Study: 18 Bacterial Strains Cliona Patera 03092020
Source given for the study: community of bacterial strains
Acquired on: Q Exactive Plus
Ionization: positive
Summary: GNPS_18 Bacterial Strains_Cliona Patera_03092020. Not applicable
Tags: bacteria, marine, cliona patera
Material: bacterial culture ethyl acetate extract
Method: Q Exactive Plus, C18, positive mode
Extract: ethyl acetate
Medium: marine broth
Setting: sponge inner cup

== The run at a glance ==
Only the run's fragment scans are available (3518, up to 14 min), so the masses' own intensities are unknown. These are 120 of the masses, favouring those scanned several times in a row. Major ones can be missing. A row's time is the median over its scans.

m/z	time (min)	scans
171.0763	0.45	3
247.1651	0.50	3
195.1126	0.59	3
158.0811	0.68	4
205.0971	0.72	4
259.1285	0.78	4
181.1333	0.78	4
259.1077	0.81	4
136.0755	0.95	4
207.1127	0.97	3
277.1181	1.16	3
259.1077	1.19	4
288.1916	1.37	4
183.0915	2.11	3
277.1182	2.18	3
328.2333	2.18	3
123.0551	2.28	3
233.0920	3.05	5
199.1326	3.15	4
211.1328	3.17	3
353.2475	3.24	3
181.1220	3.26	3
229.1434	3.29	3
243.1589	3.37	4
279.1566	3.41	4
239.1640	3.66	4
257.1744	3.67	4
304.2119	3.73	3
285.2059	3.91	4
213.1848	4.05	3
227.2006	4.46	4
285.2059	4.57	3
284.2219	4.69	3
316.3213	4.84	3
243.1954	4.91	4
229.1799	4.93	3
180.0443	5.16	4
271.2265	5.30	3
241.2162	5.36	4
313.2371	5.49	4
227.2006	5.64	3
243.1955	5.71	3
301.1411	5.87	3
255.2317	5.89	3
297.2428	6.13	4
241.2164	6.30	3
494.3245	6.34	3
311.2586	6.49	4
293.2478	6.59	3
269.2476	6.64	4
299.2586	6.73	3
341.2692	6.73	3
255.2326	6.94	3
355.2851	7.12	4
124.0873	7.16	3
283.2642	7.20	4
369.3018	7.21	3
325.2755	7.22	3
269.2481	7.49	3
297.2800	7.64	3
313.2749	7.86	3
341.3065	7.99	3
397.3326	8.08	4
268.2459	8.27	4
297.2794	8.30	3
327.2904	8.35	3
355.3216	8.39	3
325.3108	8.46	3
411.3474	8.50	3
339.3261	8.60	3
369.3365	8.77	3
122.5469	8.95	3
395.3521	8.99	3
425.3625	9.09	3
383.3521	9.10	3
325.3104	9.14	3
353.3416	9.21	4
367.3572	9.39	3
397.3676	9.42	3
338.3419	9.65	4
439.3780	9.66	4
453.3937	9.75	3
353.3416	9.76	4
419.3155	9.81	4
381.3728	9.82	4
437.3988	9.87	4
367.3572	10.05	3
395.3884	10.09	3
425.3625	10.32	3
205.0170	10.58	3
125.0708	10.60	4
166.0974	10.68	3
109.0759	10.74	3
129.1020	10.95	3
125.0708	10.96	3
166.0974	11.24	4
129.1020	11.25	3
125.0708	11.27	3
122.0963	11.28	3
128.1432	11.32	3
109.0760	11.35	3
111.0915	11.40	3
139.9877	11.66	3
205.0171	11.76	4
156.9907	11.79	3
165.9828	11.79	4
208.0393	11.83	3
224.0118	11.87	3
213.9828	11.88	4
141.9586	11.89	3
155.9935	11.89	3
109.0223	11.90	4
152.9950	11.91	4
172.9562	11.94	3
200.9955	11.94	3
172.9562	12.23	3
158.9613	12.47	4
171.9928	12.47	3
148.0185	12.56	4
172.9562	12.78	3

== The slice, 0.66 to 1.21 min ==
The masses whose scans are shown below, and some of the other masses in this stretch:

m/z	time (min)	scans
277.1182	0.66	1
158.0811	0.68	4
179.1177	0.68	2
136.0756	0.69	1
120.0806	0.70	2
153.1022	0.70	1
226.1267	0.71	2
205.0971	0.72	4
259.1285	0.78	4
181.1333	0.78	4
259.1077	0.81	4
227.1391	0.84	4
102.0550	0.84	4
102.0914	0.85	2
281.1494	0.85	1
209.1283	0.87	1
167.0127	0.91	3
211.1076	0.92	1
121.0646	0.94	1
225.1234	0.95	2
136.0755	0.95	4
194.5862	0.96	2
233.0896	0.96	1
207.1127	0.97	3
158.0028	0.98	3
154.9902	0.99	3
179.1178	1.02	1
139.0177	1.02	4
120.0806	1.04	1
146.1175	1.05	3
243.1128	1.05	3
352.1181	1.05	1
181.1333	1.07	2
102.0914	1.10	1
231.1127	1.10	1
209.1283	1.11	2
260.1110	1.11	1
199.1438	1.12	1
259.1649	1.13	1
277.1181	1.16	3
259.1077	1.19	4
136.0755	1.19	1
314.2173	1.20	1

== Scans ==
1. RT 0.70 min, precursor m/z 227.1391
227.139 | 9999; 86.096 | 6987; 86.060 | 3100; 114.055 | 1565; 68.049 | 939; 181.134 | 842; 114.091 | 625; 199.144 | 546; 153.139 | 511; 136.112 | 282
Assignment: Ion C11H19N2O3+, likely [M+H]+ of C11H18N2O3; structure open. (p = 0.96). Class: Carboxylic acids and derivatives.
Possible structures for C11H18N2O3 [M+H]+ (probability):
- CC(C)CC1NC(=O)C2C(O)CCN2C1=O (0.27)
- cyclo(L-Leu-L-4-Hyp), CC(C)CC1NC(=O)C2CC(O)CN2C1=O (0.12)
- cyclo(2-Hydroxy-Pro-Leu), CC(C)CC1NC(=O)C2(O)CCCN2C1=O (0.09)
- CCC(C)C1NC(=O)C2C(O)CCN2C1=O (0.06)
- CC(C)CC1N=C(O)C2CCC(O)N2C1=O (0.06)
- not listed (0.40)
Peaks:
- 68.049 C4H6N+
- 86.060 C4H8NO+
- 86.096 C5H12N+
- 114.055 C5H8NO2+
- 114.091 C6H12NO+
- 136.112 C9H14N+
- 153.139 C9H17N2+
- 181.134 C10H17N2O+
- 199.144 C10H19N2O2+
- 227.139 C11H19N2O3+ precursor

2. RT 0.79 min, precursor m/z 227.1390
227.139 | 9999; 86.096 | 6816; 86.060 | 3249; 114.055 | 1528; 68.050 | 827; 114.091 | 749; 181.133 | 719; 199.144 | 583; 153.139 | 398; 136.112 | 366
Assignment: Putatively cyclo(L-Leu-L-4-Hyp) (C11H18N2O3, [M+H]+): C12CC(O)CN1C(=O)C(CC(C)C)NC2=O Stereochemistry is not determined.
Peaks:
- 68.050 C4H6N+
- 86.060 C4H8NO+
- 86.096 C5H12N+
- 114.055 C5H8NO2+
- 114.091 C6H12NO+
- 136.112 C9H14N+
- 153.139 C9H17N2+
- 181.133 C10H17N2O+
- 199.144 C10H19N2O2+
- 227.139 C11H19N2O3+ precursor

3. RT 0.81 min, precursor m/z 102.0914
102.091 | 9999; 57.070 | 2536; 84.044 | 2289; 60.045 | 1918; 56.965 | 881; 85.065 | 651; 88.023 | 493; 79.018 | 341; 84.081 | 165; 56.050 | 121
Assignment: Ion formula C5H12NO+; adduct and structure open. (p = 0.98).
Peaks:
- 56.050 C3H6N+
- 57.070 C4H9+
- 60.045 C2H6NO+
- 84.081 C5H10N+
- 85.065 C5H9O+
- 102.091 C5H12NO+ precursor

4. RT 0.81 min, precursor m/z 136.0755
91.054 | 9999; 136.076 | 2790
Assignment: Ion formula C8H10NO+; adduct and structure open. Possibly formed in the source. (p = 1.00).
Peaks:
- 91.054 C7H7+
- 136.076 C8H10NO+ precursor

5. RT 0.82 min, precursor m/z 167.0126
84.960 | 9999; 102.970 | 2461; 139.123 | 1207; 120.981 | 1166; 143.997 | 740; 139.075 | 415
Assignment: Reads as inorganic or metal-containing ion. (p = 0.80)

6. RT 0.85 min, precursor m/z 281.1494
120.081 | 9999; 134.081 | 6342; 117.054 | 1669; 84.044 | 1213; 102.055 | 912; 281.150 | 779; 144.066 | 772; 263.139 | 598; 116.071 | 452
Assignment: Ion C14H21N2O4+, likely [M+H]+ of C14H20N2O4; structure open. (p = 0.96).
Possible structures for C14H20N2O4 [M+H]+ (probability):
- COC(=O)C(NC(=O)C(N)Cc1ccccc1)C(C)O (in silico) (0.21)
- not listed (0.79)
Peaks:
- 84.044 C4H6NO+
- 102.055 C4H8NO2+
- 116.071 C5H10NO2+
- 117.054 C5H9O3+
- 120.081 C8H10N+
- 134.081 C5H12NO3+
- 144.066 C6H10NO3+
- 263.139 C14H19N2O3+
- 281.150 C14H21N2O4+ precursor

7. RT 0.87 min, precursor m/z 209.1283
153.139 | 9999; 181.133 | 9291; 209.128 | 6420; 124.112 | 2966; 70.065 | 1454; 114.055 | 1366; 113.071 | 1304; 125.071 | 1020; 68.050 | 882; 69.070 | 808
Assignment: Ion formula C11H17N2O2+; adduct and structure open. (p = 0.94).
Peaks:
- 68.050 C4H6N+
- 69.070 C5H9+
- 70.065 C4H8N+
- 113.071 C5H9N2O+
- 114.055 C5H8NO2+
- 124.112 C8H14N+
- 125.071 C6H9N2O+
- 153.139 C9H17N2+
- 181.133 C10H17N2O+
- 209.128 C11H17N2O2+ precursor

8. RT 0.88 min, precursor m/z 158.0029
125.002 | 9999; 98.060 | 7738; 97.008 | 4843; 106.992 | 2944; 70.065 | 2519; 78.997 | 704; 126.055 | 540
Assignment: Not annotated.

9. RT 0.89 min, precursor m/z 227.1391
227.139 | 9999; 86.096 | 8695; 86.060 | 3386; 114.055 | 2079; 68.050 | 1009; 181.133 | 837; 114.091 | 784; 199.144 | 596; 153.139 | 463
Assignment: cyclo(L-Leu-L-4-Hyp), C11H18N2O3, [M+H]+, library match (level 2). SMILES CC(C)CC1NC(=O)C2CC(O)CN2C1=O A positional isomer or stereoisomer could give the same spectrum.
Peaks:
- 68.050 C4H6N+
- 86.060 C4H8NO+
- 86.096 C5H12N+
- 114.055 C5H8NO2+
- 114.091 C6H12NO+
- 153.139 C9H17N2+
- 181.133 C10H17N2O+
- 199.144 C10H19N2O2+
- 227.139 C11H19N2O3+ precursor

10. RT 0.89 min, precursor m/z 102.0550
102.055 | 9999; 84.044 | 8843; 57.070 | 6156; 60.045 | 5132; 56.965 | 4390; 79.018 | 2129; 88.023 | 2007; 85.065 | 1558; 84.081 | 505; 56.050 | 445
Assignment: Ion formula C4H8NO2+; adduct and structure open. Possibly formed in the source.

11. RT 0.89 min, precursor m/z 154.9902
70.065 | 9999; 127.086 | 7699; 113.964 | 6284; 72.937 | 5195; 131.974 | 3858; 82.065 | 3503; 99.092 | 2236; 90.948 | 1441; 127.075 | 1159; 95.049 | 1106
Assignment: Likely iron adduct ion: FeC4H7N2O+. (p = 0.95)

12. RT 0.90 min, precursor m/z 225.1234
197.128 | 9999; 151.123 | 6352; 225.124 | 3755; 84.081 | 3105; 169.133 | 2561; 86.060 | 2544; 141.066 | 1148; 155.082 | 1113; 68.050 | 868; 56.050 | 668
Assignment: Ion formula C11H17N2O3+; adduct and structure open. (p = 1.00). Class: Carboxylic acids and derivatives.
Peaks:
- 56.050 C3H6N+
- 68.050 C4H6N+
- 84.081 C5H10N+
- 86.060 C4H8NO+
- 141.066 C6H9N2O2+
- 151.123 C9H15N2+
- 155.082 C7H11N2O2+
- 169.133 C9H17N2O+
- 197.128 C10H17N2O2+
- 225.124 C11H17N2O3+ precursor

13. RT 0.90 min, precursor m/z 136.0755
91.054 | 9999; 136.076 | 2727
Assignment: Ion formula C8H10NO+; adduct and structure open. Possibly formed in the source. (p = 1.00).
Peaks:
- 91.054 C7H7+
- 136.076 C8H10NO+ precursor

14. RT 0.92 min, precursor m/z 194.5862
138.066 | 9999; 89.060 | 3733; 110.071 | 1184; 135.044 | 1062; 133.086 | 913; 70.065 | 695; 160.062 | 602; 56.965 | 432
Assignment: Unknown.

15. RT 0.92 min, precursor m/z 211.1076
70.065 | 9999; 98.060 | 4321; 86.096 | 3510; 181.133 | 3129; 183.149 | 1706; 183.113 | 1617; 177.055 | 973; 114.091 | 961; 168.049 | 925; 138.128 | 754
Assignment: Ion C10H15N2O3+, likely [M+H]+ of C10H14N2O3; structure open. (p = 0.95). Class: Carboxylic acids and derivatives.
Possible structures for C10H14N2O3 [M+H]+ (probability):
- Cyclic-Pro-hyp, O=C1C2CC(O)CN2C(=O)C2CCCN12 (0.18)
- not listed (0.82)
Peaks:
- 70.065 C4H8N+
- 86.096 C5H12N+
- 98.060 C5H8NO+
- 114.091 C6H12NO+
- 183.113 C9H15N2O2+

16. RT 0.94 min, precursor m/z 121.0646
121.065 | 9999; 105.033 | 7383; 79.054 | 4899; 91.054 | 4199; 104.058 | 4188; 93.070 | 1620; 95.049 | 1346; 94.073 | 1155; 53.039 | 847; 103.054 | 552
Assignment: Ion formula C8H9O+; adduct and structure open. (p = 1.00).
Peaks:
- 53.039 C4H5+
- 79.054 C6H7+
- 91.054 C7H7+
- 93.070 C7H9+
- 95.049 C6H7O+
- 103.054 C8H7+
- 105.033 C7H5O+
- 121.065 C8H9O+ precursor

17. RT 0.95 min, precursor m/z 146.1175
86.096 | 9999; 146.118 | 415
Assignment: Ion formula C7H16NO2+; adduct and structure open. (p = 1.00).
Peaks:
- 86.096 C5H12N+
- 146.118 C7H16NO2+ precursor

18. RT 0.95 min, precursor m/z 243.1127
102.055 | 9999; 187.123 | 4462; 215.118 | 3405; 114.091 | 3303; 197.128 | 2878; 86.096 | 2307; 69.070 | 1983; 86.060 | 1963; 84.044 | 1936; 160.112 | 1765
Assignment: Ion formula C14H15N2O2+; adduct and structure open. (p = 0.99).
Possible structures (probability):
- cyclo(6,7-en-Pro-Phe), O=C1NC(Cc2ccccc2)C(=O)N2CCC=C12 as [M+H]+ (0.47)
- cyclo(-L-Phe-D-6-Hyp), O=C1C(Cc2ccccc2)N=C(O)C2(O)CCCN12 as [M+H-H2O]+ (0.08)
- 3S-hydroxylcyclo(S-Pro-S-Phe), O=C1NC(Cc2ccccc2)C(=O)N2C(O)CCC12 as [M+H-H2O]+ (0.04)
- not listed (0.41)
Peaks:
- 69.070 C5H9+
- 84.044 C4H6NO+
- 86.060 C4H8NO+
- 102.055 C4H8NO2+
- 160.112 C11H14N+
- 187.123 C12H15N2+
- 215.118 C13H15N2O+

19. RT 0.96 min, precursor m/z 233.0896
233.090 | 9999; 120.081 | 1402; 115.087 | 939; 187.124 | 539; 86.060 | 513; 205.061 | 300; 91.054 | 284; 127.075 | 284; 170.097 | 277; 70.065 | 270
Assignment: Elutes with scan 15, and the two masses fit one molecule, C10H14N2O3, as [M+H]+ there and [M+Na]+ here. So this ion is probably C10H14N2NaO3+.
Peaks:
- 70.065 C4H8N+
- 86.060 C4H8NO+
- 91.054 C7H7+
- 115.087 C5H11N2O+
- 120.081 C8H10N+
- 127.075 C7H11O2+
- 233.090 C10H14N2NaO3+ precursor

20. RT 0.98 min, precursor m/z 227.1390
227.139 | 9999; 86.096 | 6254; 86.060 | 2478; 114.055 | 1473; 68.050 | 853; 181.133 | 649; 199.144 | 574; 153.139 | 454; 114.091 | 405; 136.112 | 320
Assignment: cyclo(L-Leu-L-4-Hyp), C11H18N2O3, [M+H]+, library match (level 2). SMILES N12CC(O)CC1C(=O)NC(CC(C)C)C2=O A positional isomer or stereoisomer could give the same spectrum.
Peaks:
- 68.050 C4H6N+
- 86.060 C4H8NO+
- 86.096 C5H12N+
- 114.055 C5H8NO2+
- 114.091 C6H12NO+
- 136.112 C9H14N+
- 153.139 C9H17N2+
- 181.133 C10H17N2O+
- 199.144 C10H19N2O2+
- 227.139 C11H19N2O3+ precursor

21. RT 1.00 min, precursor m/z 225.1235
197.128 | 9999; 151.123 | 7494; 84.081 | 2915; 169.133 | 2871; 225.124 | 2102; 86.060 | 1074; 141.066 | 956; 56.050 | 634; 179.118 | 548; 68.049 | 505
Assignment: Ion formula C11H17N2O3+; adduct and structure open. (p = 1.00). Class: Carboxylic acids and derivatives.
Peaks:
- 56.050 C3H6N+
- 68.049 C4H6N+
- 84.081 C5H10N+
- 86.060 C4H8NO+
- 141.066 C6H9N2O2+
- 151.123 C9H15N2+
- 169.133 C9H17N2O+
- 179.118 C10H15N2O+
- 197.128 C10H17N2O2+
- 225.124 C11H17N2O3+ precursor

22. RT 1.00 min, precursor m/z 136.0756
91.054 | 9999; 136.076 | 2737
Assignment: Ion formula C8H10NO+; adduct and structure open. (p = 1.00).
Peaks:
- 91.054 C7H7+
- 136.076 C8H10NO+ precursor

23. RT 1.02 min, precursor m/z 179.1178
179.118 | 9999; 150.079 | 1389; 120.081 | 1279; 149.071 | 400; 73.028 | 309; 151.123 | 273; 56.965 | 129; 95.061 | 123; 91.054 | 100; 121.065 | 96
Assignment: Ion formula C10H15N2O+; adduct and structure open. (p = 0.97).
Peaks:
- 91.054 C7H7+
- 95.061 C5H7N2+
- 120.081 C8H10N+
- 121.065 C8H9O+
- 149.071 C8H9N2O+
- 150.079 C8H10N2O+•
- 151.123 C9H15N2+
- 179.118 C10H15N2O+ precursor

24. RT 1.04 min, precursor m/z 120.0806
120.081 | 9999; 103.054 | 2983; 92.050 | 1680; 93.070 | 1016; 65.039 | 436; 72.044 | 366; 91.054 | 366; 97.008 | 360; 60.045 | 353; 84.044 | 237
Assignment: Ion formula C8H10N+; adduct and structure open. (p = 1.00).
Peaks:
- 65.039 C5H5+
- 91.054 C7H7+
- 92.050 C6H6N+
- 93.070 C7H9+
- 103.054 C8H7+
- 120.081 C8H10N+ precursor

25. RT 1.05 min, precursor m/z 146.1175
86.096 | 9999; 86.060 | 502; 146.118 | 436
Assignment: Ion formula C7H16NO2+; adduct and structure open. (p = 1.00). Class: Carboxylic acids and derivatives.
Peaks:
- 86.060 C4H8NO+
- 86.096 C5H12N+
- 146.118 C7H16NO2+ precursor

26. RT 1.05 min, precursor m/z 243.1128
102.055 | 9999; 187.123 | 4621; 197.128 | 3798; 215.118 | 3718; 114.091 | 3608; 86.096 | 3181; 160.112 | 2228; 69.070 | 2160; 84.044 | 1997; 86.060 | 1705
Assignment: Ion formula C14H15N2O2+; adduct and structure open. (p = 0.99).
Possible structures (probability):
- cyclo(6,7-en-Pro-Phe), O=C1NC(Cc2ccccc2)C(=O)N2CCC=C12 as [M+H]+ (0.47)
- cyclo(-L-Phe-D-6-Hyp), O=C1C(Cc2ccccc2)N=C(O)C2(O)CCCN12 as [M+H-H2O]+ (0.08)
- 3S-hydroxylcyclo(S-Pro-S-Phe), O=C1NC(Cc2ccccc2)C(=O)N2C(O)CCC12 as [M+H-H2O]+ (0.04)
- not listed (0.41)
Peaks:
- 69.070 C5H9+
- 84.044 C4H6NO+
- 86.060 C4H8NO+
- 102.055 C4H8NO2+
- 160.112 C11H14N+
- 187.123 C12H15N2+
- 215.118 C13H15N2O+

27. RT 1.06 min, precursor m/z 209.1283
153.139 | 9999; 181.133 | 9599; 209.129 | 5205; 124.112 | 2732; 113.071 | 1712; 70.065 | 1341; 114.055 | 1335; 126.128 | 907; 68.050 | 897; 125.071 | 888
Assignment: Ion formula C11H17N2O2+; adduct and structure open. (p = 0.94).
Peaks:
- 68.050 C4H6N+
- 70.065 C4H8N+
- 113.071 C5H9N2O+
- 114.055 C5H8NO2+
- 124.112 C8H14N+
- 125.071 C6H9N2O+
- 126.128 C8H16N+
- 153.139 C9H17N2+
- 181.133 C10H17N2O+
- 209.129 C11H17N2O2+ precursor

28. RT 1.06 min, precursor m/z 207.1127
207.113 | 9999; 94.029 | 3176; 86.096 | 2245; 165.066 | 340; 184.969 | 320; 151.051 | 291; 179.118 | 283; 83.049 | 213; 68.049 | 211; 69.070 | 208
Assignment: Ion C11H15N2O2+, likely [M+H]+ of C11H14N2O2; structure open. (p = 0.76).
Possible structures for C11H14N2O2 [M+H]+ (probability):
- CC(C)CC1NC(=O)c2cccn2C1=O (0.43)
- CCC(C)C1NC(=O)c2cccn2C1=O (in silico) (0.07)
- not listed (0.50)
Peaks:
- 68.049 C4H6N+
- 69.070 C5H9+
- 83.049 C5H7O+
- 86.096 C5H12N+
- 94.029 C5H4NO+
- 151.051 C7H7N2O2+
- 165.066 C8H9N2O2+
- 179.118 C10H15N2O+
- 207.113 C11H15N2O2+ precursor

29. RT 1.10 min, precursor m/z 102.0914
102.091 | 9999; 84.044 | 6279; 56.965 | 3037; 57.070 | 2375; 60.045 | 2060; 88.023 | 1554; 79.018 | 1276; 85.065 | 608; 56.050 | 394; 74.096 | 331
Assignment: Ion formula C5H12NO+; adduct and structure open.

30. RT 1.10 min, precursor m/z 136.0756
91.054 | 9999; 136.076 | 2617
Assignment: Ion formula C8H10NO+; adduct and structure open. (p = 1.00).
Peaks:
- 91.054 C7H7+
- 136.076 C8H10NO+ precursor

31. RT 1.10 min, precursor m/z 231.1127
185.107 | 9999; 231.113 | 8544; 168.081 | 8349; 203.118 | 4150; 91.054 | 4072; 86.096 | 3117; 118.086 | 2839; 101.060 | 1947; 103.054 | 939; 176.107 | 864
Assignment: Ion formula C13H15N2O2+; adduct and structure open. (p = 0.99).
Peaks:
- 91.054 C7H7+
- 101.060 C5H9O2+
- 103.054 C8H7+
- 168.081 C12H10N+
- 176.107 C11H14NO+
- 185.107 C12H13N2+
- 203.118 C12H15N2O+
- 231.113 C13H15N2O2+ precursor

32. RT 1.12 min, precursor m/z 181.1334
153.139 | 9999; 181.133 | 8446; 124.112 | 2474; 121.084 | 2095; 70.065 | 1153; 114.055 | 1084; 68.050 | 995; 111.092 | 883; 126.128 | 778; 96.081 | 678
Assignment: Best ion formula, uncertain: C10H17N2O+. (p = 0.59).
Peaks:
- 68.050 C4H6N+
- 70.065 C4H8N+
- 96.081 C6H10N+
- 111.092 C6H11N2+
- 124.112 C8H14N+
- 126.128 C8H16N+
- 153.139 C9H17N2+
- 181.133 C10H17N2O+ precursor

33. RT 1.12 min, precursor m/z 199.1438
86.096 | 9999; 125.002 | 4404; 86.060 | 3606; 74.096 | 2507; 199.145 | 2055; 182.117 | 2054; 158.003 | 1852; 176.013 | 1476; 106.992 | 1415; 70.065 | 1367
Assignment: Best ion formula, uncertain: C10H19N2O2+. Possibly formed in the source. (p = 0.86).
Peaks:
- 70.065 C4H8N+
- 74.096 C4H12N+
- 86.060 C4H8NO+
- 86.096 C5H12N+
- 182.117 C10H16NO2+
- 199.145 C10H19N2O2+ precursor

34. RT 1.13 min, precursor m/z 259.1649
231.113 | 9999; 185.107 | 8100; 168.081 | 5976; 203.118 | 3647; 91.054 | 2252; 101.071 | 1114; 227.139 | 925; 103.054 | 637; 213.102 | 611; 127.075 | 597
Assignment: Small ions: 101.071 C4H9N2O+, 91.054 C7H7+.

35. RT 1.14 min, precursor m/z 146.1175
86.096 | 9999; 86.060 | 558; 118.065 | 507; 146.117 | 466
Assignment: Ion formula C7H16NO2+; adduct and structure open. (p = 1.00).
Peaks:
- 86.060 C4H8NO+
- 86.096 C5H12N+
- 146.117 C7H16NO2+ precursor

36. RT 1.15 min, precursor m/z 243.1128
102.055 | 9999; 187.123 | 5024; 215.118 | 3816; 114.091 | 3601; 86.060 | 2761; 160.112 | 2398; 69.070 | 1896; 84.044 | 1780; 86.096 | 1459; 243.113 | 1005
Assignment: Ion formula C14H15N2O2+; adduct and structure open. (p = 0.99).
Peaks:
- 69.070 C5H9+
- 84.044 C4H6NO+
- 86.060 C4H8NO+
- 102.055 C4H8NO2+
- 160.112 C11H14N+
- 187.123 C12H15N2+
- 215.118 C13H15N2O+
- 243.113 C14H15N2O2+ precursor

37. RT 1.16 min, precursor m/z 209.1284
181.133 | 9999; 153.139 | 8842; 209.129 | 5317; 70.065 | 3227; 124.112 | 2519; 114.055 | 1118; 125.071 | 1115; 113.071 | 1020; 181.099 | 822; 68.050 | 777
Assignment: Ion formula C11H17N2O2+; adduct and structure open. (p = 0.93).
Peaks:
- 68.050 C4H6N+
- 70.065 C4H8N+
- 113.071 C5H9N2O+
- 114.055 C5H8NO2+
- 124.112 C8H14N+
- 125.071 C6H9N2O+
- 153.139 C9H17N2+
- 181.133 C10H17N2O+
- 209.129 C11H17N2O2+ precursor

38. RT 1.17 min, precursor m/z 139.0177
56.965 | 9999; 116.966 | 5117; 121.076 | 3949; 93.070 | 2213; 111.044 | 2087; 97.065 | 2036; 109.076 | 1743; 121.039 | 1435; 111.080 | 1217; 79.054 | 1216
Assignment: No annotation.

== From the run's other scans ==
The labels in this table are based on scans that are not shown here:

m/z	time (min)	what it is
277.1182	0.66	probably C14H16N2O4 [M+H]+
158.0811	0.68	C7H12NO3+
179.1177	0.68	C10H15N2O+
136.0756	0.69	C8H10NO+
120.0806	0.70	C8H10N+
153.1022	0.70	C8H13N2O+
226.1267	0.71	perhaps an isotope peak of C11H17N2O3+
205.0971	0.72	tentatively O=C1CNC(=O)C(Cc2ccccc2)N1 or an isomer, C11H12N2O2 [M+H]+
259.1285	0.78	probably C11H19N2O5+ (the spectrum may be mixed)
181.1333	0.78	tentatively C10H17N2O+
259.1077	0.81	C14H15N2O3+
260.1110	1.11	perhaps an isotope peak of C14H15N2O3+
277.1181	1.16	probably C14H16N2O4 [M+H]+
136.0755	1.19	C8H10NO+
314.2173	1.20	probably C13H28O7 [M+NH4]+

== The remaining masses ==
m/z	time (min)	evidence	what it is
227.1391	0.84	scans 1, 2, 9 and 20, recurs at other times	putatively cyclo(L-Leu-L-4-Hyp) or an isomer, C11H18N2O3 [M+H]+ (perhaps background, or a peak's tail)
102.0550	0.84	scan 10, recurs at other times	probably C4H8NO2+ (perhaps background, or a peak's tail)
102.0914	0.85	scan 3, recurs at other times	C5H12NO+ (perhaps background, or a peak's tail)
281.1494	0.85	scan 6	probably C14H20N2O4 [M+H]+
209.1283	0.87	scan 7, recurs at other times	C11H17N2O2+ (perhaps background, or a peak's tail)
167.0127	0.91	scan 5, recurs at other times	probably an inorganic or metal-containing ion (perhaps background, or a peak's tail)
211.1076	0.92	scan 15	probably C10H14N2O3 [M+H]+
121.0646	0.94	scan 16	C8H9O+
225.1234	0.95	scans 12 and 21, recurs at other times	C11H17N2O3+ (perhaps background, or a peak's tail)
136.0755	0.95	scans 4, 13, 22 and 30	C8H10NO+
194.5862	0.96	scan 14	no label
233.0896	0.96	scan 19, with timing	probably [M+Na]+ of the molecule that gives 211.1076 (C10H14N2O3)
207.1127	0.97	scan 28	probably C11H14N2O2 [M+H]+
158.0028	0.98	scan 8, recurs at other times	no label (perhaps background, or a peak's tail)
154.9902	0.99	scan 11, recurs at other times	probably an iron adduct ion (perhaps background, or a peak's tail)
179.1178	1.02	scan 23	C10H15N2O+
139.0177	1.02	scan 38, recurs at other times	no label (perhaps background, or a peak's tail)
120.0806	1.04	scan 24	C8H10N+
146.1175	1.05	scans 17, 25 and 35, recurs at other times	C7H16NO2+ (perhaps background, or a peak's tail)
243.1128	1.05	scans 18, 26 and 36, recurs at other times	C14H15N2O2+ (perhaps background, or a peak's tail)
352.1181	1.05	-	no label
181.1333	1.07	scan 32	tentatively C10H17N2O+
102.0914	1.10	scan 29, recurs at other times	probably C5H12NO+ (perhaps background, or a peak's tail)
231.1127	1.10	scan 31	C13H15N2O2+
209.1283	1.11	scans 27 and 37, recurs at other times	C11H17N2O2+ (perhaps background, or a peak's tail)
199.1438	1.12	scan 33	tentatively C10H19N2O2+
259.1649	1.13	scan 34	no label
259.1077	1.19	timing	probably [M+H-H2O]+ of the molecule that gives 277.1181 (C14H16N2O4)

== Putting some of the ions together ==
- At 0.92 min, 2 masses probably come from one molecule, C10H14N2O3: 211.1076 [M+H]+ and 233.0896 [M+Na]+.
- At 1.16 min, 2 masses probably come from one molecule, C14H16N2O4: 277.1181 [M+H]+ and 259.1077 [M+H-H2O]+.